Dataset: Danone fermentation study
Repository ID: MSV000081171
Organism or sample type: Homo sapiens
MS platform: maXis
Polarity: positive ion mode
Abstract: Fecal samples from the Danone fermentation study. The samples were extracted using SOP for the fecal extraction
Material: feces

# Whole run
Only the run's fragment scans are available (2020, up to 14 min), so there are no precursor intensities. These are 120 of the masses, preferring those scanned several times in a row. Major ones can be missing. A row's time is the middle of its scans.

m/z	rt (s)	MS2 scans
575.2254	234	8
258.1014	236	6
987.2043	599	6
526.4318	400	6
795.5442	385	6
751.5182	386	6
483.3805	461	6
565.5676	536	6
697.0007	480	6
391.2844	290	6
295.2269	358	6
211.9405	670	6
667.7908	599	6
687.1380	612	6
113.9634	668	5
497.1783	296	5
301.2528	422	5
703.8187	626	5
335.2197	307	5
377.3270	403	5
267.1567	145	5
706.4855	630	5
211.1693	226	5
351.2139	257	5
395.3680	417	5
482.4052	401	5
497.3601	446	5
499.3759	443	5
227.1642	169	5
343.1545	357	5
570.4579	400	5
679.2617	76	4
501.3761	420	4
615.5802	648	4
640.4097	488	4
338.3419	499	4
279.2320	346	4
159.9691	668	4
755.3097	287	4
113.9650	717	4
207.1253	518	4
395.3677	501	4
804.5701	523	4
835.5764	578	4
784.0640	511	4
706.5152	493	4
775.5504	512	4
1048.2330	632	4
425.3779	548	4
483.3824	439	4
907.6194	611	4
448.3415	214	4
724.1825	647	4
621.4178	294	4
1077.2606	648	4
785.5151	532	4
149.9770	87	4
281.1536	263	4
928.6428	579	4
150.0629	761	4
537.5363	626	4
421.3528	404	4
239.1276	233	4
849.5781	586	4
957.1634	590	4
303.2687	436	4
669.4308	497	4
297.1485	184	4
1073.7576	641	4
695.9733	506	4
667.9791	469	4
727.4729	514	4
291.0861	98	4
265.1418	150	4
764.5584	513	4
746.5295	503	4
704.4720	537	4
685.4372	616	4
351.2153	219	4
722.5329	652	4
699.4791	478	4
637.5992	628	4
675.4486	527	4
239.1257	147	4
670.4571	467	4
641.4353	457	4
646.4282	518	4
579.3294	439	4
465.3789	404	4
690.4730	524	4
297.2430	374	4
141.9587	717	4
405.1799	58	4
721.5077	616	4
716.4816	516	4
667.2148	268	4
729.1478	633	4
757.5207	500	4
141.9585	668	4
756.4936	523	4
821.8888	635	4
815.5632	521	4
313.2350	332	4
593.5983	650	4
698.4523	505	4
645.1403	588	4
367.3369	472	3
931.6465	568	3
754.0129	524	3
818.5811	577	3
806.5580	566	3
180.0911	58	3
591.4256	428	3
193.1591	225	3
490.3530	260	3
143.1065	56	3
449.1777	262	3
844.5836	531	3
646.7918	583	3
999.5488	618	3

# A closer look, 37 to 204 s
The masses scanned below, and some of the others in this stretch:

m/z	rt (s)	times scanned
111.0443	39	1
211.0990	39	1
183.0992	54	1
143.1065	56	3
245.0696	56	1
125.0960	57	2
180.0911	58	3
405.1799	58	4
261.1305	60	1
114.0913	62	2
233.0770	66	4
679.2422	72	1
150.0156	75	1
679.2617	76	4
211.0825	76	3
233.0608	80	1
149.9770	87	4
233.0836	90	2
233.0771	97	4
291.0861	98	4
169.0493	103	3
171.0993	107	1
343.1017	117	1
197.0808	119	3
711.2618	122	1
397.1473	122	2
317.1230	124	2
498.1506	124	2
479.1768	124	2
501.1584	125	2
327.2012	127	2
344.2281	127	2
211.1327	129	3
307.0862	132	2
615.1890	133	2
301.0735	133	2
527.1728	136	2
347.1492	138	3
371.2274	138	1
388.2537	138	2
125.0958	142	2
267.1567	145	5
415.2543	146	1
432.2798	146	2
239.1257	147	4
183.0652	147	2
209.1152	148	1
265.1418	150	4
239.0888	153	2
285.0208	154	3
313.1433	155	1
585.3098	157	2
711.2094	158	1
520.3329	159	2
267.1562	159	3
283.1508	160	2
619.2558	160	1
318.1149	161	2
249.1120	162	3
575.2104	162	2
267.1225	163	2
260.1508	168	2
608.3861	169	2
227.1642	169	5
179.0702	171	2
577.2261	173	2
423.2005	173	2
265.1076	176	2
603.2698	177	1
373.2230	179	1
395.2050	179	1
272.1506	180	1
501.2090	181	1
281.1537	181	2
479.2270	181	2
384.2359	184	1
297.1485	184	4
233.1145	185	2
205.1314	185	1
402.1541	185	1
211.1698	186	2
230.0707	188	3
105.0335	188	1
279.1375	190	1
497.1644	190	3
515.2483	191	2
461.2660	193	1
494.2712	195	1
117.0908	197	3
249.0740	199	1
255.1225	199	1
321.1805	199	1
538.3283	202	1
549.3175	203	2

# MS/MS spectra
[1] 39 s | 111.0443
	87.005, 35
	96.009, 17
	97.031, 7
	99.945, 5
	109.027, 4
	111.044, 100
Best ion formula, uncertain: C6H7O2+. A better scan would help confirm this.

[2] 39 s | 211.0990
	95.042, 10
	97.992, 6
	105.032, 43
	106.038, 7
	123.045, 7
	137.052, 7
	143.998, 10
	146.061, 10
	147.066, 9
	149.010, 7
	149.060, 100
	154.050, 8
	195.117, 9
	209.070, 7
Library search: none. No formula scored well.

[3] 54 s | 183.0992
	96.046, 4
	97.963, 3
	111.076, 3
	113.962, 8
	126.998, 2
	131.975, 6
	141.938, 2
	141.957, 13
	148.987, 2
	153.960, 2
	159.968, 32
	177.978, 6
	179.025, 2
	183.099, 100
Likely inorganic or metal-containing ion. (p = 0.80)

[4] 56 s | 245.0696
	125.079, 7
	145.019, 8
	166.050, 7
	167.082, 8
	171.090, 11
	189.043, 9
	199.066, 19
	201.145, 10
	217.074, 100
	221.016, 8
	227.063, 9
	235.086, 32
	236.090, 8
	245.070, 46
Likely metal adduct ion. A better scan would help confirm this. (p = 0.83)

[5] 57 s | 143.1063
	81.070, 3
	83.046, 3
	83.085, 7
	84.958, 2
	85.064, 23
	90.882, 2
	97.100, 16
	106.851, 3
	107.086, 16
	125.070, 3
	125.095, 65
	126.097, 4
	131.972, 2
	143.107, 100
C8H15O2+; most likely C8H14O2 as [M+H]+. No structure assigned. A better scan would help confirm this. (p = 0.74).
Annotated peaks:
- 81.070 = C6H9+ (loss of C2H6O2)
- 83.085 = C6H11+ (loss of C2H4O2)
- 85.064 = C5H9O+ (loss of C3H6O)
- 107.086 = C8H11+ (loss of 2 H2O)
- 125.095 = C8H13O+ (loss of H2O)
- 143.107 = C8H15O2+ precursor

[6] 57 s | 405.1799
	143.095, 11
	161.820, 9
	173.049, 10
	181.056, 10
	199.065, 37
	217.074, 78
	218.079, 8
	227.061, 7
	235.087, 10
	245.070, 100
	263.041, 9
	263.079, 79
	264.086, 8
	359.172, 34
Best ion formula, uncertain: C24H25N2O4+. A better scan would help confirm this. (p = 0.70).
Annotated peaks:
- 217.074 = C12H11NO3+•
- 235.087 = C15H11N2O+ (loss of C9H14O3)
- 245.070 = C16H9N2O+ (loss of C8H16O3)

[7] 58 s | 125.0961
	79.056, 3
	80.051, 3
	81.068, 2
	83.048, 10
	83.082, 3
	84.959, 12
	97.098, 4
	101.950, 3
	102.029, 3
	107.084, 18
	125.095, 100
Ion formula C8H13O+; adduct and structure open. A better scan would help confirm this.

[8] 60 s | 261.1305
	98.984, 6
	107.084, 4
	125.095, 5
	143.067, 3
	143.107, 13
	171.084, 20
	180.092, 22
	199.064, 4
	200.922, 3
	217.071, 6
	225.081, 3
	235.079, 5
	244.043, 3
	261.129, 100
Best ion formula, uncertain: C10H22NaO6+. This ion alone may not settle the call.

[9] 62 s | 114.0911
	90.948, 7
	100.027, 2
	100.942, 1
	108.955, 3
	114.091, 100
Ion formula C6H12NO+; adduct and structure open. A better scan would help confirm this.

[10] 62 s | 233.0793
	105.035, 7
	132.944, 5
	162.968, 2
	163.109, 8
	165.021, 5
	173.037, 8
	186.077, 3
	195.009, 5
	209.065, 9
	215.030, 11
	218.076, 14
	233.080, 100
Best ion formula, uncertain: C13H13O4+. A better scan would help confirm this.

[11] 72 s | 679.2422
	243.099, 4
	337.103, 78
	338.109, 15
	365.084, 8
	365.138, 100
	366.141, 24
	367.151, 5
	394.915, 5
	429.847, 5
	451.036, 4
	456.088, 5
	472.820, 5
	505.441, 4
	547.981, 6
Best ion formula, uncertain: C35H35N8O5S+. A better scan would help confirm this. (p = 0.69).
Ranked candidates for C35H34N8O5S [M+H]+:
- 10% [C-]#[N+]C(=Cc1cc2c(s1)-c1ccc(N(C)CCOC(=O)NCc3ccc(COc4nc(N)nc5nc[nH]c45)cc3)cc1C2(C)C)C(=O)OC
- 4% COC(=O)C(C#N)=Cc1cc2c(s1)-c1ccc(N(C)CCOC(=O)NCc3ccc(COc4nc(N)nc5nc[nH]c45)cc3)cc1C2(C)C
- 86% something else

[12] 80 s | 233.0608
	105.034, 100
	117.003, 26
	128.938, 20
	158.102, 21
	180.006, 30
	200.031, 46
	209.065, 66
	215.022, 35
Best ion formula, uncertain: C11H14NaO2S+. This ion alone may not settle the call.

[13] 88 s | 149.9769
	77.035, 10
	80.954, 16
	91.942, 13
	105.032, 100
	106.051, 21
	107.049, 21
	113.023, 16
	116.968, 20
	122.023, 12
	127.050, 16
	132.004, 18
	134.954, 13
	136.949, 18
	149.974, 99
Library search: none. No formula scored well.

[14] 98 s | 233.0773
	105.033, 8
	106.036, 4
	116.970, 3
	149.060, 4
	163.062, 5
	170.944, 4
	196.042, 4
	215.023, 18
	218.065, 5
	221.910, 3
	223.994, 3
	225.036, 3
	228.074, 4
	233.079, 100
Ion formula C11H14NaO4+; adduct and structure open. This ion alone may not settle the call.

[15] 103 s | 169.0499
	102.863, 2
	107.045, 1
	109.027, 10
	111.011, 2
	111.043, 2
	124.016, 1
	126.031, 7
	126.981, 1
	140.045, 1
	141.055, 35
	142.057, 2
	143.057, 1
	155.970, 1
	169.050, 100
[M+H]+ of C8H8O4; best candidate, uncertain: 2,6-Dimethoxyquinone, COC1=CC(=O)C=C(OC)C1=O. (p = 0.68). Class: Organooxygen compounds. A better scan would help confirm this.
Ranked candidates for C8H8O4 [M+H]+:
- 68% 2,6-Dimethoxyquinone, COC1=CC(=O)C=C(OC)C1=O
- 7% 2,5-Dimethoxy-1,4-benzoquinone, COC1=CC(=O)C(OC)=CC1=O
- 3% 3,5-dimethoxycyclohexa-3,5-diene-1,2-dione, COC1=CC(=O)C(=O)C(OC)=C1
- 3% 4,5-dimethoxycyclohexa-3,5-diene-1,2-dione, COC1=CC(=O)C(=O)C=C1OC
- 19% something else
Annotated peaks:
- 111.043 = C6H7O2+ (loss of C2H2O2)
- 126.031 = C6H6O3+•
- 141.055 = C7H9O3+ (loss of CO)
- 169.050 = C8H9O4+ precursor

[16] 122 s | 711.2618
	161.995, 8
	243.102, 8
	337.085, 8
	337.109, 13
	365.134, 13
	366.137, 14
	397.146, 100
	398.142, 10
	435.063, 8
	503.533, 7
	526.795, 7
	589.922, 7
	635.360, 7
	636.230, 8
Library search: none. Formula candidates: C32H43N2O16+, score 0.09.

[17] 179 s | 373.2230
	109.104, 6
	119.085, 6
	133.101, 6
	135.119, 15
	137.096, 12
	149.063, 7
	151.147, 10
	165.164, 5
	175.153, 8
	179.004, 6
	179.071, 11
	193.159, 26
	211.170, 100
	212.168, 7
Tentatively CC1=C(CCC(C)OC2OC(CO)C(O)C(O)C2O)C(C)(C)CC(=O)C1 or a related isomer (C19H32O7, [M+H]+). (p = 0.53). Class: Fatty Acyls.
Annotated peaks:
- 119.085 = C9H11+
- 133.101 = C10H13+
- 137.096 = C9H13O+
- 151.147 = C11H19+
- 165.164 = C12H21+
- 193.159 = C13H21O+ (loss of C6H12O6)
- 211.170 = C13H23O2+ (loss of C6H10O5)

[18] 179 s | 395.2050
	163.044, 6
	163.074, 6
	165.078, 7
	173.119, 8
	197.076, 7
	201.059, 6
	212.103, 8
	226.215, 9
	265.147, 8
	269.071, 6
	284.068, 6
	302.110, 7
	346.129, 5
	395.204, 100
Comes out with scan 17, and the two masses fit one molecule, C19H32O7, as [M+H]+ there and [M+Na]+ here. That would make the ion C19H32NaO7+.

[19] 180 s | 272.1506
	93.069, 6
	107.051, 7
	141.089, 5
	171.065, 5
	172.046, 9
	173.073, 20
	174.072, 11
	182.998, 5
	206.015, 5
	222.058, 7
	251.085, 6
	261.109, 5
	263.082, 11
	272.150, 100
Best ion formula, uncertain: C14H18N5O+. A better scan would help confirm this.

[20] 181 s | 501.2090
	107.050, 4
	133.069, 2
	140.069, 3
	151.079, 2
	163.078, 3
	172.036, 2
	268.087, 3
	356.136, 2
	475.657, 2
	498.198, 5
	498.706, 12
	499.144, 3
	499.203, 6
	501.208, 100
Best ion formula, uncertain: C25H34NaO9+. A better scan would help confirm this.

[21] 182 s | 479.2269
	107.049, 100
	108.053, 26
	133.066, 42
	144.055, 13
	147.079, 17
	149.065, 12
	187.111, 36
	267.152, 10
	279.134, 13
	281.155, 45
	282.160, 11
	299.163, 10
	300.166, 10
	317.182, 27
C25H35O9+; most likely C25H34O9 as [M+H]+. No structure assigned.

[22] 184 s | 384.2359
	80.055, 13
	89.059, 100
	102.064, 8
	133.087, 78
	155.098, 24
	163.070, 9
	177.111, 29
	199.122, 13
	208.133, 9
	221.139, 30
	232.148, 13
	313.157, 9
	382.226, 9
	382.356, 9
Best ion formula, uncertain: C20H34NO6+. A better scan would help confirm this. (p = 0.83).
Annotated peaks:
- 89.059 = C4H9O2+
- 177.111 = C8H17O4+
- 208.133 = C12H18NO2+ (loss of C8H16O4)
- 221.139 = C13H19NO2+•

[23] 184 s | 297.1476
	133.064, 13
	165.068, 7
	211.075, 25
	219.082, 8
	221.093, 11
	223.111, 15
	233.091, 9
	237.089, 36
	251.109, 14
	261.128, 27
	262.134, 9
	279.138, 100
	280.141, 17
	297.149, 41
Ion formula C19H21O3+; adduct and structure open. A better scan would help confirm this. (p = 0.96).
Ranked candidates for C19H20O3 [M+H]+:
- 13% 1,7-bis(4-hydroxyphenyl)-6-hepten-3-one, O=C(CCC=Cc1ccc(O)cc1)CCc1ccc(O)cc1
- 87% something else
Annotated peaks:
- 133.064 = C9H9O+ (loss of C10H12O2)
- 211.075 = C14H11O2+ (loss of C5H10O)
- 223.111 = C16H15O+ (loss of C3H6O2)
- 261.128 = C19H17O+ (loss of 2 H2O)
- 279.138 = C19H19O2+ (loss of H2O)
- 297.149 = C19H21O3+ precursor

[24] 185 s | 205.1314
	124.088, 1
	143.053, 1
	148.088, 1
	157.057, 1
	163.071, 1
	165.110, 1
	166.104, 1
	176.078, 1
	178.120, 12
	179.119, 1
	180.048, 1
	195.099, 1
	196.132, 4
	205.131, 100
Ion formula C10H18N2NaO+; adduct and structure open. A better scan would help confirm this. (p = 0.92).
Annotated peaks:
- 178.120 = C9H17NNaO+ (loss of HCN)
- 205.131 = C10H18N2NaO+ precursor

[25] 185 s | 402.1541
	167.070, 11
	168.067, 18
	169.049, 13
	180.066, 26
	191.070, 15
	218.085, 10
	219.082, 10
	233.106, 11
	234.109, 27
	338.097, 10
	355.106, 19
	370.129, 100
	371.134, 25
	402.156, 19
Best ion formula, uncertain: C21H24NO7+. (p = 0.61).
Ranked candidates for C21H23NO7 [M+H]+:
- 15% COC(=O)c1cc(OC)c(OC)cc1Oc1c(OC)ccc2c1C(=O)N(C)CC2
- 13% COC(=O)c1ccc(OC)c(OC)c1Oc1c(OC)ccc2c1C(=O)N(C)CC2
- 72% something else
Annotated peaks:
- 167.070 = C9H11O3+
- 169.049 = C8H9O4+
- 180.066 = C9H10NO3+
- 191.070 = C11H11O3+
- 355.106 = C19H17NO6+•
- 370.129 = C20H20NO6+ (loss of CH4O)
- 402.156 = C21H24NO7+ precursor

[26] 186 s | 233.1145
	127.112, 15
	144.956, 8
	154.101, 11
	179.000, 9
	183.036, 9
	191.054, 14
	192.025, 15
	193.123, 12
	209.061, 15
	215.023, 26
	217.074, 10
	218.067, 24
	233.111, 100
Best ion formula, uncertain: C12H18NaO3+. A better scan would help confirm this.

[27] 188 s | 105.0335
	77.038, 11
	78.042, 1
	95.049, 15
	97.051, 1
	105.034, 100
Ion formula C7H5O+; adduct and structure open. A better scan would help confirm this.

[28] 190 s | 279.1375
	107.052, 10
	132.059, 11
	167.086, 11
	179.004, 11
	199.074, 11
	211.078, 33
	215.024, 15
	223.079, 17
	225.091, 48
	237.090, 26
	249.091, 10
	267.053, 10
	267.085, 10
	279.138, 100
Best ion formula, uncertain: C19H19O2+.

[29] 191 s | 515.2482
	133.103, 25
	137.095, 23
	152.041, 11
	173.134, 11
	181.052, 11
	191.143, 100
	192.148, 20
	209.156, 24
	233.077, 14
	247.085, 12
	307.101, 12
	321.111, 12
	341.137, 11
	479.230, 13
Best ion formula, uncertain: C25H39O11+. A better scan would help confirm this.

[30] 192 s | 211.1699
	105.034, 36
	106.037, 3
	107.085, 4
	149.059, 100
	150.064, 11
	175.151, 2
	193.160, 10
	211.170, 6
Ion formula C13H23O2+; adduct and structure open. A better scan would help confirm this. Some main peaks are unassigned, so the spectrum may be mixed.

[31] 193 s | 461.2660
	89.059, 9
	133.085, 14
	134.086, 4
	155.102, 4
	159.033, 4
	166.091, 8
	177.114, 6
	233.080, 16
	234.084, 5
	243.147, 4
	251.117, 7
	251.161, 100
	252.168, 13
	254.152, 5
Best ion formula, uncertain: C25H37N2O6+. A better scan would help confirm this.

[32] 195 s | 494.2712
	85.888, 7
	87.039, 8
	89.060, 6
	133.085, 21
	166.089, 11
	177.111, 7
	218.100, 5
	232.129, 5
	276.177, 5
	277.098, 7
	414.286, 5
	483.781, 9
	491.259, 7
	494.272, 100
Best ion formula, uncertain: C24H41NNaO8+. This ion alone may not settle the call.

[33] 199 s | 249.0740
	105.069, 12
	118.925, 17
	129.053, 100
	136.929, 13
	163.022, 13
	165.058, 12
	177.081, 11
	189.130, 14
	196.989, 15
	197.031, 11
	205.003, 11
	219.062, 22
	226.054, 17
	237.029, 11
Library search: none. No formula scored well. Mass differences fit CH2O to 219.062. Low-mass fragments fit 105.069 C8H9+.

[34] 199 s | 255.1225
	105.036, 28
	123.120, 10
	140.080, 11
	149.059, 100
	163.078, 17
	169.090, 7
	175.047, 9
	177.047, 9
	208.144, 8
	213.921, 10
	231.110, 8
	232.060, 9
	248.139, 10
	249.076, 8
C13H19O5+; most likely C13H18O5 as [M+H]+. No structure assigned. A better scan would help confirm this. (p = 0.75).
Ranked candidates for C13H18O5 [M+H]+:
- 21% 2-[2-(2-hydroxyethoxy)ethoxy]ethyl benzoate, O=C(OCCOCCOCCO)c1ccccc1
- 3% CCOC1OC=C(C(=O)OC)C2CC=C(CO)C12
- 76% something else
Annotated peaks:
- 149.059 = C9H9O2+ (loss of C4H10O3)

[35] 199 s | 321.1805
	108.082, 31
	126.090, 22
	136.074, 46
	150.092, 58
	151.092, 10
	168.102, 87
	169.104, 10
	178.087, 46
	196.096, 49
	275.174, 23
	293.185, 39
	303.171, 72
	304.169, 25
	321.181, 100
C17H25N2O4+; most likely C17H24N2O4 as [M+H]+. No structure assigned. (p = 0.88).
Annotated peaks:
- 150.092 = C9H12NO+ (loss of C8H13NO3)
- 168.102 = C9H14NO2+ (loss of C8H11NO2)
- 178.087 = C10H12NO2+ (loss of C7H13NO2)
- 196.096 = C10H14NO3+ (loss of C7H11NO)
- 275.174 = C16H23N2O2+ (loss of CH2O2)
- 293.185 = C16H25N2O3+ (loss of CO)
- 303.171 = C17H23N2O3+ (loss of H2O)
- 321.181 = C17H25N2O4+ precursor

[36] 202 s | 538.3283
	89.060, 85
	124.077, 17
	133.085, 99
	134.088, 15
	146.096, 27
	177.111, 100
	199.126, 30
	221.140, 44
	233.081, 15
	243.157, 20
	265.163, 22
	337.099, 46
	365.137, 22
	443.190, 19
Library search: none. No formula scored well. Low-mass fragments fit 146.096 C10H12N+, 89.060 C4H9O2+. Often a marker: 89.060 (polyethylene glycol unit); isomers are possible.

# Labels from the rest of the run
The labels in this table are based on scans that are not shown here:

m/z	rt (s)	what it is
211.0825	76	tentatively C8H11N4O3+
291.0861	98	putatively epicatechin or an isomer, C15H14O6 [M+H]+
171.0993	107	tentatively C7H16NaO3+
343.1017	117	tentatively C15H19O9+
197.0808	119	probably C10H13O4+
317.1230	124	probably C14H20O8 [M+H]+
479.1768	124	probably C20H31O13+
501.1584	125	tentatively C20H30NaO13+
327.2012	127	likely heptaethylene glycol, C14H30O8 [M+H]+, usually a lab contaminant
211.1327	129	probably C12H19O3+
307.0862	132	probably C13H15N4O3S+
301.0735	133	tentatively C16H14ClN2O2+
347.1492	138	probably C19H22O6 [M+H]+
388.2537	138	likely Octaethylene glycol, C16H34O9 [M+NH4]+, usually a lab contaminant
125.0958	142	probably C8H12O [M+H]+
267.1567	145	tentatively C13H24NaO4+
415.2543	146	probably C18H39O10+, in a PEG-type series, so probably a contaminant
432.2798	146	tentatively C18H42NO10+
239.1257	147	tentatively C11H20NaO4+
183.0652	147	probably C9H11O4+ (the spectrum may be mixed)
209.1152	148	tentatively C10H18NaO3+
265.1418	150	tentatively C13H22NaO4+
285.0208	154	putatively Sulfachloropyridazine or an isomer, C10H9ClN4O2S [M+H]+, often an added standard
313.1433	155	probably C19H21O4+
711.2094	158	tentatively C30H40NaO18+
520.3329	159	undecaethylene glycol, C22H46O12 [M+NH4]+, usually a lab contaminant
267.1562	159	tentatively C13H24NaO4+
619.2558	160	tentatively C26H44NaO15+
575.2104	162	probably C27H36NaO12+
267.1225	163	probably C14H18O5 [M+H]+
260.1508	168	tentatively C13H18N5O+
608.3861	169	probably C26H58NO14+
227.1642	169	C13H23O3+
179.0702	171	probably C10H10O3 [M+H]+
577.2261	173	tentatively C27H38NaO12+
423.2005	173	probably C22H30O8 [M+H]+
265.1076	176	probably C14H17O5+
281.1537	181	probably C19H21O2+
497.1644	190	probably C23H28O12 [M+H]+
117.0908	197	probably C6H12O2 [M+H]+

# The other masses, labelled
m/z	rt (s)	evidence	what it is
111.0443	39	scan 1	tentatively C6H7O2+
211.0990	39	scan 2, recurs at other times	no label (perhaps background, or a peak's tail)
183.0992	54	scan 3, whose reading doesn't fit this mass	no label
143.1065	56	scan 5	probably C8H14O2 [M+H]+
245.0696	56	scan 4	probably a metal adduct ion
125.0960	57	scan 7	probably C8H13O+
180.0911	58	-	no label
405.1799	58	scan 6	tentatively C24H25N2O4+
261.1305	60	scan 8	tentatively C10H22NaO6+
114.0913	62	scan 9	probably C6H12NO+
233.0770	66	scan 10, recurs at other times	tentatively C13H13O4+ (perhaps background, or a peak's tail)
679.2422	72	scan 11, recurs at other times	tentatively C35H35N8O5S+ (perhaps background, or a peak's tail)
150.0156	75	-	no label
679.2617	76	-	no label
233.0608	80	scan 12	tentatively C11H14NaO2S+
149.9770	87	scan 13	no label
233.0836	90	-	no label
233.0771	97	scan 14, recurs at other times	probably C11H14NaO4+ (perhaps background, or a peak's tail)
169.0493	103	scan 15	tentatively 2,6-Dimethoxyquinone, C8H8O4 [M+H]+
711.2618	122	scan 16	no label
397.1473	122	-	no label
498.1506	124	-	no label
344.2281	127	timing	probably [M+NH4]+ of the molecule that gives 327.2012 (likely heptaethylene glycol), usually a lab contaminant
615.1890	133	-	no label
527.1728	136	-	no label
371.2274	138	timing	probably [M+H]+ of the molecule that gives 388.2537 (likely Octaethylene glycol), usually a lab contaminant
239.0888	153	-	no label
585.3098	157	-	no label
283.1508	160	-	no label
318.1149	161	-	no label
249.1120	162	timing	probably [M+H-H2O]+ of the molecule that gives 267.1225 (C14H18O5)
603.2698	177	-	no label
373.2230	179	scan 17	tentatively CC1=C(CCC(C)OC2OC(CO)C(O)C(O)C2O)C(C)(C)CC(=O)C1 or an isomer, C19H32O7 [M+H]+
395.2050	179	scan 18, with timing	probably [M+Na]+ of the molecule that gives 373.2230 (C19H32O7)
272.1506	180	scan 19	tentatively C14H18N5O+
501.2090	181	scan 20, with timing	probably [M+Na]+ of the molecule that gives 479.2270 (C25H34O9)
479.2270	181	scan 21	probably C25H34O9 [M+H]+
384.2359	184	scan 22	tentatively C20H34NO6+
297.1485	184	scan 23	probably C19H21O3+
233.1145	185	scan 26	tentatively C12H18NaO3+
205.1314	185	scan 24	probably C10H18N2NaO+
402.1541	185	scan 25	tentatively C21H24NO7+
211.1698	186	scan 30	probably C13H23O2+ (the spectrum may be mixed)
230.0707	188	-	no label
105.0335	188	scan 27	probably C7H5O+
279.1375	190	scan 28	tentatively C19H19O2+
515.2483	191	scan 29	tentatively C25H39O11+
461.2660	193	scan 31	tentatively C25H37N2O6+
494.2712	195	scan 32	tentatively C24H41NNaO8+
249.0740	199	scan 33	no label
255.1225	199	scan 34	probably C13H18O5 [M+H]+
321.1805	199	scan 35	probably C17H24N2O4 [M+H]+
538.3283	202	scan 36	no label
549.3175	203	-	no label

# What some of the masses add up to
- At 127 s, 2 masses probably come from one molecule, likely heptaethylene glycol (C14H30O8), usually a lab contaminant: 327.2012 [M+H]+ and 344.2281 [M+NH4]+.
- At 138 s, 2 masses probably come from one molecule, likely Octaethylene glycol (C16H34O9), usually a lab contaminant: 388.2537 [M+NH4]+ and 371.2274 [M+H]+.
- At 163 s, 2 masses probably come from one molecule, C14H18O5: 267.1225 [M+H]+ and 249.1120 [M+H-H2O]+.
- At 179 s, 2 masses probably come from one molecule, tentatively CC1=C(CCC(C)OC2OC(CO)C(O)C(O)C2O)C(C)(C)CC(=O)C1 or an isomer (C19H32O7): 373.2230 [M+H]+ and 395.2050 [M+Na]+.
- At 181 s, 2 masses probably come from one molecule, C25H34O9: 479.2270 [M+H]+ and 501.2090 [M+Na]+.